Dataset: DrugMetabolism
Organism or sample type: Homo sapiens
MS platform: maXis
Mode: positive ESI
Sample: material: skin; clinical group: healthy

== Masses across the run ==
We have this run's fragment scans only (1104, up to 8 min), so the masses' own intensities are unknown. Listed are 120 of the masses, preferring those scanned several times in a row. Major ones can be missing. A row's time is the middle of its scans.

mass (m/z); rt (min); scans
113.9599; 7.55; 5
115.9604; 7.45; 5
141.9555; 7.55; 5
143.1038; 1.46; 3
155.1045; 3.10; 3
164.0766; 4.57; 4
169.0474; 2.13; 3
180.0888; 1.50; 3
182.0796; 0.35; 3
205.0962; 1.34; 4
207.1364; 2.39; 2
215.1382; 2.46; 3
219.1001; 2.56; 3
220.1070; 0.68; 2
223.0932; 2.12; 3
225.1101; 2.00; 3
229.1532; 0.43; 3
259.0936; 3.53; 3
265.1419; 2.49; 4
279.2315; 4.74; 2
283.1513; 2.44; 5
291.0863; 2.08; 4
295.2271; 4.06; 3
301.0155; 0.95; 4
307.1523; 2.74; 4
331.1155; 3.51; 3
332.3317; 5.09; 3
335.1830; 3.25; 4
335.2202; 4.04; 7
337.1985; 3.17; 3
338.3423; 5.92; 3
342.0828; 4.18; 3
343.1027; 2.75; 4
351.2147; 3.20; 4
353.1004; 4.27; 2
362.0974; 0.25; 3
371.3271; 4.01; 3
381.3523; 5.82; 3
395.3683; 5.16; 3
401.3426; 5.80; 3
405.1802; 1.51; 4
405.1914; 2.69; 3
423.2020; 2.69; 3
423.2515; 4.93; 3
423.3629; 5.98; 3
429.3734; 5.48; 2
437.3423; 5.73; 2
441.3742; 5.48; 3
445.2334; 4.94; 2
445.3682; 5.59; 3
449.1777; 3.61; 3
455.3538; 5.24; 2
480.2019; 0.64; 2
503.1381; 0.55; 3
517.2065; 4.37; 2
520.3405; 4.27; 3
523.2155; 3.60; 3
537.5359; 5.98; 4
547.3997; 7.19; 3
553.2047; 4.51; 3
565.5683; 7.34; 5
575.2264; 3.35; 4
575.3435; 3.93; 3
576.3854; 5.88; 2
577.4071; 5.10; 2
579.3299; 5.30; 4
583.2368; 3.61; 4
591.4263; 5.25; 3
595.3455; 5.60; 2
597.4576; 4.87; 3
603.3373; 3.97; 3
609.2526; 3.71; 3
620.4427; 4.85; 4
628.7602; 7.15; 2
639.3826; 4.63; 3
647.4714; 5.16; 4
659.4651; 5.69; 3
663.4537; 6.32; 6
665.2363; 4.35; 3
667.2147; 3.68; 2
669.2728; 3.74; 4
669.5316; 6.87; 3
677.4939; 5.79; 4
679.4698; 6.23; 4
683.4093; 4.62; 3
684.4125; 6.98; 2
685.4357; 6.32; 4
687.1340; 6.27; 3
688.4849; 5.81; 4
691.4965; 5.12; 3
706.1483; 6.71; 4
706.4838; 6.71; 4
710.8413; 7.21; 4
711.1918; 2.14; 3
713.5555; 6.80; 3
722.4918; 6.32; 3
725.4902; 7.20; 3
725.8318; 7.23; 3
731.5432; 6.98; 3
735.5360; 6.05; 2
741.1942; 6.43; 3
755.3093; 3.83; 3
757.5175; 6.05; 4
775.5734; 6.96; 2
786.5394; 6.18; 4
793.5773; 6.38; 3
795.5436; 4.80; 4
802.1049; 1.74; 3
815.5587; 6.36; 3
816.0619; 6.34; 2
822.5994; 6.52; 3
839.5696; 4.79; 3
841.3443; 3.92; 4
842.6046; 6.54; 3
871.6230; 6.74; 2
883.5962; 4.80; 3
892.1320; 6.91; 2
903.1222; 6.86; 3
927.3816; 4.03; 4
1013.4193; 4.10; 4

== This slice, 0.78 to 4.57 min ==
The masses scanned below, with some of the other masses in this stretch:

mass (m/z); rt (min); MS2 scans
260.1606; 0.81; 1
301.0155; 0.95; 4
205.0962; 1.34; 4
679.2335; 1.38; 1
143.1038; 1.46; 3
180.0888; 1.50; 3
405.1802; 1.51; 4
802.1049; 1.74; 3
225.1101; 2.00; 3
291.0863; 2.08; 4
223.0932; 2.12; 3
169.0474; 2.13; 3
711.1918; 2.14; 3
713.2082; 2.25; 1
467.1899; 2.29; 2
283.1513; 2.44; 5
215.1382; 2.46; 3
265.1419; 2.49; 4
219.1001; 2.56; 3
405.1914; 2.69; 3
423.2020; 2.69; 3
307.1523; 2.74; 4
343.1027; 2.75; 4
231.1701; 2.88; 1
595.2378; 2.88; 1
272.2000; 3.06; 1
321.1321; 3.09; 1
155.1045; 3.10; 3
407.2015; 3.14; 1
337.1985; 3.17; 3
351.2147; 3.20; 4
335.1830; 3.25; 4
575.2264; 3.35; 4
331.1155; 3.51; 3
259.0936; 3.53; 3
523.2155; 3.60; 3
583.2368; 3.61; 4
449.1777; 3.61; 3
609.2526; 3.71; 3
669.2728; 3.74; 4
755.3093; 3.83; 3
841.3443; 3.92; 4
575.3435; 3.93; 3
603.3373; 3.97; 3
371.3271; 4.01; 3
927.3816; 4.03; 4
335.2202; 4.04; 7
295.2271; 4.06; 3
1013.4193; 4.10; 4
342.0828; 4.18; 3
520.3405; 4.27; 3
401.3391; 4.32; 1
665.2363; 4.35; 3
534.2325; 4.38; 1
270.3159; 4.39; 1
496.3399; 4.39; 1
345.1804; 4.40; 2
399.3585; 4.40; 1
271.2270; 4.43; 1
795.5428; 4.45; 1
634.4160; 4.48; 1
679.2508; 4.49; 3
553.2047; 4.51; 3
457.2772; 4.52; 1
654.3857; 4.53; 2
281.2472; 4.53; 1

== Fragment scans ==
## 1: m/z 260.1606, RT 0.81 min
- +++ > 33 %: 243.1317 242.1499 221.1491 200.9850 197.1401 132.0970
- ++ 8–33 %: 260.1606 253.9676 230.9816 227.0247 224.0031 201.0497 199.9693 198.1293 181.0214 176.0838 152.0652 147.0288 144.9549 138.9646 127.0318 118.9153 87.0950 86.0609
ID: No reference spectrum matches. No confident formula. Neutral losses: NH3 to 243.1317, H2O to 242.1499. Small ions: 86.0609 C4H8NO+.

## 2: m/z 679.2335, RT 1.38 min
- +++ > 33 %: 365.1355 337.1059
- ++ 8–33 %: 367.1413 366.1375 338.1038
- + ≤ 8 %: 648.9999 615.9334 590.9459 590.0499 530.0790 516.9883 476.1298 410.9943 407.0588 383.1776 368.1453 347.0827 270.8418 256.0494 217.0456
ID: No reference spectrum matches. Formula candidates: C34H40NaO13+ 0.09.

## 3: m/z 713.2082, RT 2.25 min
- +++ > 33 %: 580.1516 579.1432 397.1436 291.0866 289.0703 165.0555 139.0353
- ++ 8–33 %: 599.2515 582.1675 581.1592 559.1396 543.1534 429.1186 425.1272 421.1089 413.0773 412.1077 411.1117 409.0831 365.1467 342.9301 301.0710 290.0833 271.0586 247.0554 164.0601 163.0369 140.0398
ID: C35H37O16+; most likely C35H36O16 as [M+H]+. No structure assigned. A better scan would help confirm this. Confidence 0.80.
Peaks: m/z 581.1592 C30H29O12+ loss of C5H8O4; m/z 579.1432 C30H27O12+ loss of C5H10O4; m/z 559.1396 C27H27O13+ loss of C8H10O3; m/z 425.1272 C16H25O13+; m/z 421.1089 C20H21O10+; m/z 411.1117 C15H23O13+; m/z 409.0831 C11H21O16+; m/z 301.0710 C16H13O6+; m/z 291.0866 C15H15O6+; m/z 289.0703 C15H13O6+; m/z 271.0586 C15H11O5+; m/z 165.0555 C9H9O3+; m/z 163.0369 C9H7O3+

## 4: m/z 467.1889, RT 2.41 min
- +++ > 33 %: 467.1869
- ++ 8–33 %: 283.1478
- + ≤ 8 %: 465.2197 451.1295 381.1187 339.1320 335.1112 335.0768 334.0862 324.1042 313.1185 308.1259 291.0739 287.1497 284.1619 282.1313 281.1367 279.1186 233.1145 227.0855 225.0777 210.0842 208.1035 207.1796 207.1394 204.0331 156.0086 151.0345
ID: Tentatively dihydrophaseic acid 4-O-glucoside, CC(C=CC1(O)C2(C)COC1(C)CC(OC1OC(CO)C(O)C(O)C1O)C2)=CC(=O)O or a related isomer (C21H32O10, [M+Na]+). Confidence 0.66. Likely class: Prenol lipids. Another ion of the same compound would help confirm this.
Peaks: m/z 467.1869 C21H32NaO10+ (precursor); m/z 335.1112 C15H20NaO7+ loss of C6H12O3; m/z 287.1497 C14H23O6+ loss of C7H9NaO4; m/z 283.1478 C13H24NaO5+ loss of C8H8O5; m/z 151.0345 C6H8NaO3+

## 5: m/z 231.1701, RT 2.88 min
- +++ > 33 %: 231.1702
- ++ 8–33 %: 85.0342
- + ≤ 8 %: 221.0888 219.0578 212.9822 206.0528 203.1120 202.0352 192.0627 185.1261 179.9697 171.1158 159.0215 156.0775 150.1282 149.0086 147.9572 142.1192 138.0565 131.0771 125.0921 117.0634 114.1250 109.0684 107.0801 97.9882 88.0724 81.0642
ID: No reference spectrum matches. No confident formula. Neutral losses: C2H6O to 185.1261.

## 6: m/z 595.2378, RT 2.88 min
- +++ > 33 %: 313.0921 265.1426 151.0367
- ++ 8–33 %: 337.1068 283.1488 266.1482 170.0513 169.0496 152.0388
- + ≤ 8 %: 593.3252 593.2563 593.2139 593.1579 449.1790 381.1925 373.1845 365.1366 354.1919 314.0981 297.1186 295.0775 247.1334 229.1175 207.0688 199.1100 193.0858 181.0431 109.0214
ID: C29H39O13+; most likely C29H38O13 as [M+H]+. No structure assigned. Confidence 0.83.
Structure candidates for C29H38O13 [M+H]+, most likely first: COc1cc(C(=O)OCC2OC(OC3CC4(C)COC(C)(C3)C4(O)C=CC(C)=CC(=O)O)C(O)C(O)C2O)ccc1O (32%); not listed (68%)
Peaks: m/z 381.1925 C20H29O7+; m/z 373.1845 C18H29O8+; m/z 313.0921 C14H17O8+; m/z 295.0775 C14H15O7+; m/z 283.1488 C22H19+; m/z 265.1426 C15H21O4+; m/z 247.1334 C15H19O3+; m/z 199.1100 C14H15O+; m/z 193.0858 C11H13O3+; m/z 169.0496 C8H9O4+; m/z 151.0367 C8H7O3+

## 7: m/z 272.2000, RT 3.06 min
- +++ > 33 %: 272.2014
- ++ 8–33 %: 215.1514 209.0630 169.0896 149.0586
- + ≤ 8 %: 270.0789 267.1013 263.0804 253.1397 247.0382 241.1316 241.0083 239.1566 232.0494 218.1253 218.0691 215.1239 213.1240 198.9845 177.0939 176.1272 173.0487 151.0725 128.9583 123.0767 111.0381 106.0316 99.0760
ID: Tentative composition C18H26NO+. A better scan would help confirm this.

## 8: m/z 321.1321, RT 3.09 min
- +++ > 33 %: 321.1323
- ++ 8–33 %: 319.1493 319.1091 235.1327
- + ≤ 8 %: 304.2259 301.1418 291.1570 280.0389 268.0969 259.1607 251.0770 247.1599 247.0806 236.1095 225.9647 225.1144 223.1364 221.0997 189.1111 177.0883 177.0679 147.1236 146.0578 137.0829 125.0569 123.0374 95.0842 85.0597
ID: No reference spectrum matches. No confident formula. Neutral losses: C3H2O3 to 235.1327. Small ions: 147.1236 C5H15N4O+.

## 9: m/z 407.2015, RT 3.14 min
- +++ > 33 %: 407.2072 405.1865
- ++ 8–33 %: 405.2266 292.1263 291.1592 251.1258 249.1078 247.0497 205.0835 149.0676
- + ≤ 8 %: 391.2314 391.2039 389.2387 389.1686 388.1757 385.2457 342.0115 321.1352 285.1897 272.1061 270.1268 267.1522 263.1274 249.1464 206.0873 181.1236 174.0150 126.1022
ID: Tentative composition C22H31O7+. A better scan would help confirm this.

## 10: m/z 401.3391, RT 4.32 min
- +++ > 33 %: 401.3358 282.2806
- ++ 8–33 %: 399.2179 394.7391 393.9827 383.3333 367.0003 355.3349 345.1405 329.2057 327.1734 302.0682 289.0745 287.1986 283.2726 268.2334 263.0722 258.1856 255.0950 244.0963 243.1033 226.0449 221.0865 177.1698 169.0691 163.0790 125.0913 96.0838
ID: Tentative composition C27H45O2+. A better scan would help confirm this.

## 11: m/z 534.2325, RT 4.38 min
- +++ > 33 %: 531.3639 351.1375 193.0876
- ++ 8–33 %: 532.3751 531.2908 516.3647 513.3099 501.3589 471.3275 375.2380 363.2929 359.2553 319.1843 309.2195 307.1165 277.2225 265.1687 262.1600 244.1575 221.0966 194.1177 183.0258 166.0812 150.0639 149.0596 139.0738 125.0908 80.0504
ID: The ion is C27H36NO10+. A better scan would help confirm this.

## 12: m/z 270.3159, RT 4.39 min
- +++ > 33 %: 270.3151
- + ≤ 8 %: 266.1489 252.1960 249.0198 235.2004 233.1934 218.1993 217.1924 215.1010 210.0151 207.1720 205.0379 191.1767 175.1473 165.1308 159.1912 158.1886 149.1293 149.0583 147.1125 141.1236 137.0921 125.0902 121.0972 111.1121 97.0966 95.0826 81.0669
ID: Tentative composition C18H40N+.

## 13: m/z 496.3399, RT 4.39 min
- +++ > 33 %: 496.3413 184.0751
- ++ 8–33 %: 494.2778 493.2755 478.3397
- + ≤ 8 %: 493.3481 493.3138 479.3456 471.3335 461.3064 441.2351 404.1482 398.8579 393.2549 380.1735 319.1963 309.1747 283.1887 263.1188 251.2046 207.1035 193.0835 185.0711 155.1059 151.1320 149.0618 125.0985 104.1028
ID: Tentative composition C24H51NO7P+.

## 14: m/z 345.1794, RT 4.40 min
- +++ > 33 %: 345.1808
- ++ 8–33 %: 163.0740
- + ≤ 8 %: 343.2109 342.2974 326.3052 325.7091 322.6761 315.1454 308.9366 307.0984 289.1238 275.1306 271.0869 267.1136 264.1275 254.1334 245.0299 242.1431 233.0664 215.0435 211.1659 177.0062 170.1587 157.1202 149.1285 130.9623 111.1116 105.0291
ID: C19H25N2O4+; most likely C19H24N2O4 as [M+H]+. No structure assigned. A better scan would help confirm this. Confidence 0.73.
Peaks: m/z 345.1808 C19H25N2O4+ (precursor); m/z 267.1136 C16H15N2O2+; m/z 215.0435 C11H7N2O3+ loss of C8H18O; m/z 163.0740 C10H11O2+ loss of C9H14N2O2; m/z 157.1202 C9H17O2+ loss of C10H8N2O2; m/z 149.1285 C6H17N2O2+ loss of C13H8O2; m/z 105.0291 C2H5N2O3+

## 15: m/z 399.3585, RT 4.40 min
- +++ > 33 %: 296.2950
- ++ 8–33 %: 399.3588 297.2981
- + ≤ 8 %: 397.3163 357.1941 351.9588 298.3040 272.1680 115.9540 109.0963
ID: Likely pendecamaine, CCCCCCCCCCCCCCCC(=O)NCCC[N+](C)(C)CC(=O)[O-] or a close isomer (C23H46N2O3, [M+H]+). A better scan would help confirm this. Confidence 0.75.
Peaks: m/z 399.3588 C23H47N2O3+ (precursor); m/z 296.2950 C19H38NO+ loss of C4H9NO2

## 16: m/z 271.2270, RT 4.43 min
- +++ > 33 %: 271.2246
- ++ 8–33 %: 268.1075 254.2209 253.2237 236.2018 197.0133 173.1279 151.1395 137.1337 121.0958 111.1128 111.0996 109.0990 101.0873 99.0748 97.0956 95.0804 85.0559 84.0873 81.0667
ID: The ion is C16H31O3+. A better scan would help confirm this.

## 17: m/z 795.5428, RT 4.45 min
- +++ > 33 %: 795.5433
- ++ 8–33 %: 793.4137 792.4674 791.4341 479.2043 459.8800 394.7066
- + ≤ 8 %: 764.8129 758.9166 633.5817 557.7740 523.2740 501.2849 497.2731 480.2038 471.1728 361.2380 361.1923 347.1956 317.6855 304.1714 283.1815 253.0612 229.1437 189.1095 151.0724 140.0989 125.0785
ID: The ion is C39H80NaO14+. Another ion of the same compound would help confirm this.

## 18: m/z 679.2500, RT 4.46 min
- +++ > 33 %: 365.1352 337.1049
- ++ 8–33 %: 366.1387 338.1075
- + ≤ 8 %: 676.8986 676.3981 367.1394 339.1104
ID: Tentative composition C38H40NaO10+. Another ion of the same compound would help confirm this. Confidence 0.57.

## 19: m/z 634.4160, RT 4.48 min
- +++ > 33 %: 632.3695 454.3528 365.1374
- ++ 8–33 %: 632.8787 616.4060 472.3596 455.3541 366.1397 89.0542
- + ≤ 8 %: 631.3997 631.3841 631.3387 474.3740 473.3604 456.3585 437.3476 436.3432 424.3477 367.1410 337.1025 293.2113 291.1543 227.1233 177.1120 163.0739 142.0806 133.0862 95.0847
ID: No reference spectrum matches. No confident formula. Neutral losses: H2O to 616.4060, C6H10O5 to 472.3596, C6H12O6 to 454.3528.

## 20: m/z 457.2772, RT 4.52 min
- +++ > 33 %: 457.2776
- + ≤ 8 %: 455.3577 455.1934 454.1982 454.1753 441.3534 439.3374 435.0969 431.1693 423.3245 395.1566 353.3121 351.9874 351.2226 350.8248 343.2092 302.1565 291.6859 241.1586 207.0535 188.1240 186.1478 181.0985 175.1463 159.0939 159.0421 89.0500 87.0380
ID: Tentative composition C22H42NaO8+. Another ion of the same compound would help confirm this.

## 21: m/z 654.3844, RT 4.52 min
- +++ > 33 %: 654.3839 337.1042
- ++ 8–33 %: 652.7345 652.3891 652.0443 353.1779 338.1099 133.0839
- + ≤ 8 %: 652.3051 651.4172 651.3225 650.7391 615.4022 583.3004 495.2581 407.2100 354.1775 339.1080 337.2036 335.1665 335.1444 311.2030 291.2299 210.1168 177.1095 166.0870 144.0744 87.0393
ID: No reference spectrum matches. Formula candidates: C34H56NO11+ 0.16.

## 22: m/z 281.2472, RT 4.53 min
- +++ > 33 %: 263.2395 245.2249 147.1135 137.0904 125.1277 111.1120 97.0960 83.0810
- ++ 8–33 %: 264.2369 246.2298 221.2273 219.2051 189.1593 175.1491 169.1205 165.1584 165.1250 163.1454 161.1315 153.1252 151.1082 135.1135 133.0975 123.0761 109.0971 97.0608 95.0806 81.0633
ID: The ion is C18H33O2+. A better scan would help confirm this. Much of the strong signal is not assigned to this ion.

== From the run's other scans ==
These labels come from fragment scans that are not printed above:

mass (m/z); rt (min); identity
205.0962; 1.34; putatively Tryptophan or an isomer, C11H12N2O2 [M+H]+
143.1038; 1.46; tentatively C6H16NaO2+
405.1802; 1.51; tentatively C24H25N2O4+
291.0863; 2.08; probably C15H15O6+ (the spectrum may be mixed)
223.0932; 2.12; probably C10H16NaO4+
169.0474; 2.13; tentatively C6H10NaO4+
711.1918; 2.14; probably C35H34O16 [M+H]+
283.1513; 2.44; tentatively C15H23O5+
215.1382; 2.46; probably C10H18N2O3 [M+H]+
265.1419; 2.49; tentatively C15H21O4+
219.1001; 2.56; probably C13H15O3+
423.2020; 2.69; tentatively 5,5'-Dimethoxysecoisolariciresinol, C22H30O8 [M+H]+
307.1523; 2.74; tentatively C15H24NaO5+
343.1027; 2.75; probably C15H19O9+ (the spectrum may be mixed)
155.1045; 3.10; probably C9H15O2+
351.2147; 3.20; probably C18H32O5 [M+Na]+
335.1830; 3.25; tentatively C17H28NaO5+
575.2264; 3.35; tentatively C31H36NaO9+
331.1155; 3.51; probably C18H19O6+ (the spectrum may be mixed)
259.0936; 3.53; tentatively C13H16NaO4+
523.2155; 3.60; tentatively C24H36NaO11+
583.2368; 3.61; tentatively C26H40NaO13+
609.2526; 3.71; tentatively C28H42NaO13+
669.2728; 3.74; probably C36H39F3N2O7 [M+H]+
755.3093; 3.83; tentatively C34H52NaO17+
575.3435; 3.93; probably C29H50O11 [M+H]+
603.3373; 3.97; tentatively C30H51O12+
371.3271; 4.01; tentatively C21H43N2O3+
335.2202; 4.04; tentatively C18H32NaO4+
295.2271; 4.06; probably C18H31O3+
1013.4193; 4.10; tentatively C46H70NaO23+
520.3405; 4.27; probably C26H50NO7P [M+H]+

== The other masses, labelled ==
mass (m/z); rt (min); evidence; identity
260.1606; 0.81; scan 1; no label
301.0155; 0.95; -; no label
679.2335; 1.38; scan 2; no label
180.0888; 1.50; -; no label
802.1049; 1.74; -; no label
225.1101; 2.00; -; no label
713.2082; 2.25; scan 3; probably C35H36O16 [M+H]+
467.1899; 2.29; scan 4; tentatively dihydrophaseic acid 4-O-glucoside or an isomer, C21H32O10 [M+Na]+
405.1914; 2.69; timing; probably [M+H-H2O]+ of the molecule that gives 423.2020 (tentatively 5,5'-Dimethoxysecoisolariciresinol)
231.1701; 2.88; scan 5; no label
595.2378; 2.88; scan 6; probably C29H38O13 [M+H]+
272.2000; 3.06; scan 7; tentatively C18H26NO+
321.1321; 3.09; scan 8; no label
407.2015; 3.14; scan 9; tentatively C22H31O7+
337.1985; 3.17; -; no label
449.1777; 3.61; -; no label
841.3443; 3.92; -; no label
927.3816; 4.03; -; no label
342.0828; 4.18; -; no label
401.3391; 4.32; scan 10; tentatively C27H45O2+
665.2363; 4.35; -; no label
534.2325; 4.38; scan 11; probably C27H36NO10+
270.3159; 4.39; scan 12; tentatively C18H40N+
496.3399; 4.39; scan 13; tentatively C24H51NO7P+
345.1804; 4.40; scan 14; probably C19H24N2O4 [M+H]+
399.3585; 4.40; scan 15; likely pendecamaine or an isomer, C23H46N2O3 [M+H]+, usually a lab contaminant
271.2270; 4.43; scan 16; probably C16H31O3+
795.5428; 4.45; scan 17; probably C39H80NaO14+
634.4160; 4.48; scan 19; no label
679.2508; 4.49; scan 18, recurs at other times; tentatively C38H40NaO10+ (perhaps background, or a peak's tail)
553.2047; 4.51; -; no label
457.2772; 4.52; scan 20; tentatively C22H42NaO8+
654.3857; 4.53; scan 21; no label
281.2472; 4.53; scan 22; probably C18H33O2+ (the spectrum may be mixed)

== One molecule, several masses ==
- At 2.69 min, 2 masses probably come from one molecule, tentatively 5,5'-Dimethoxysecoisolariciresinol (C22H30O8): 423.2020 [M+H]+ and 405.1914 [M+H-H2O]+.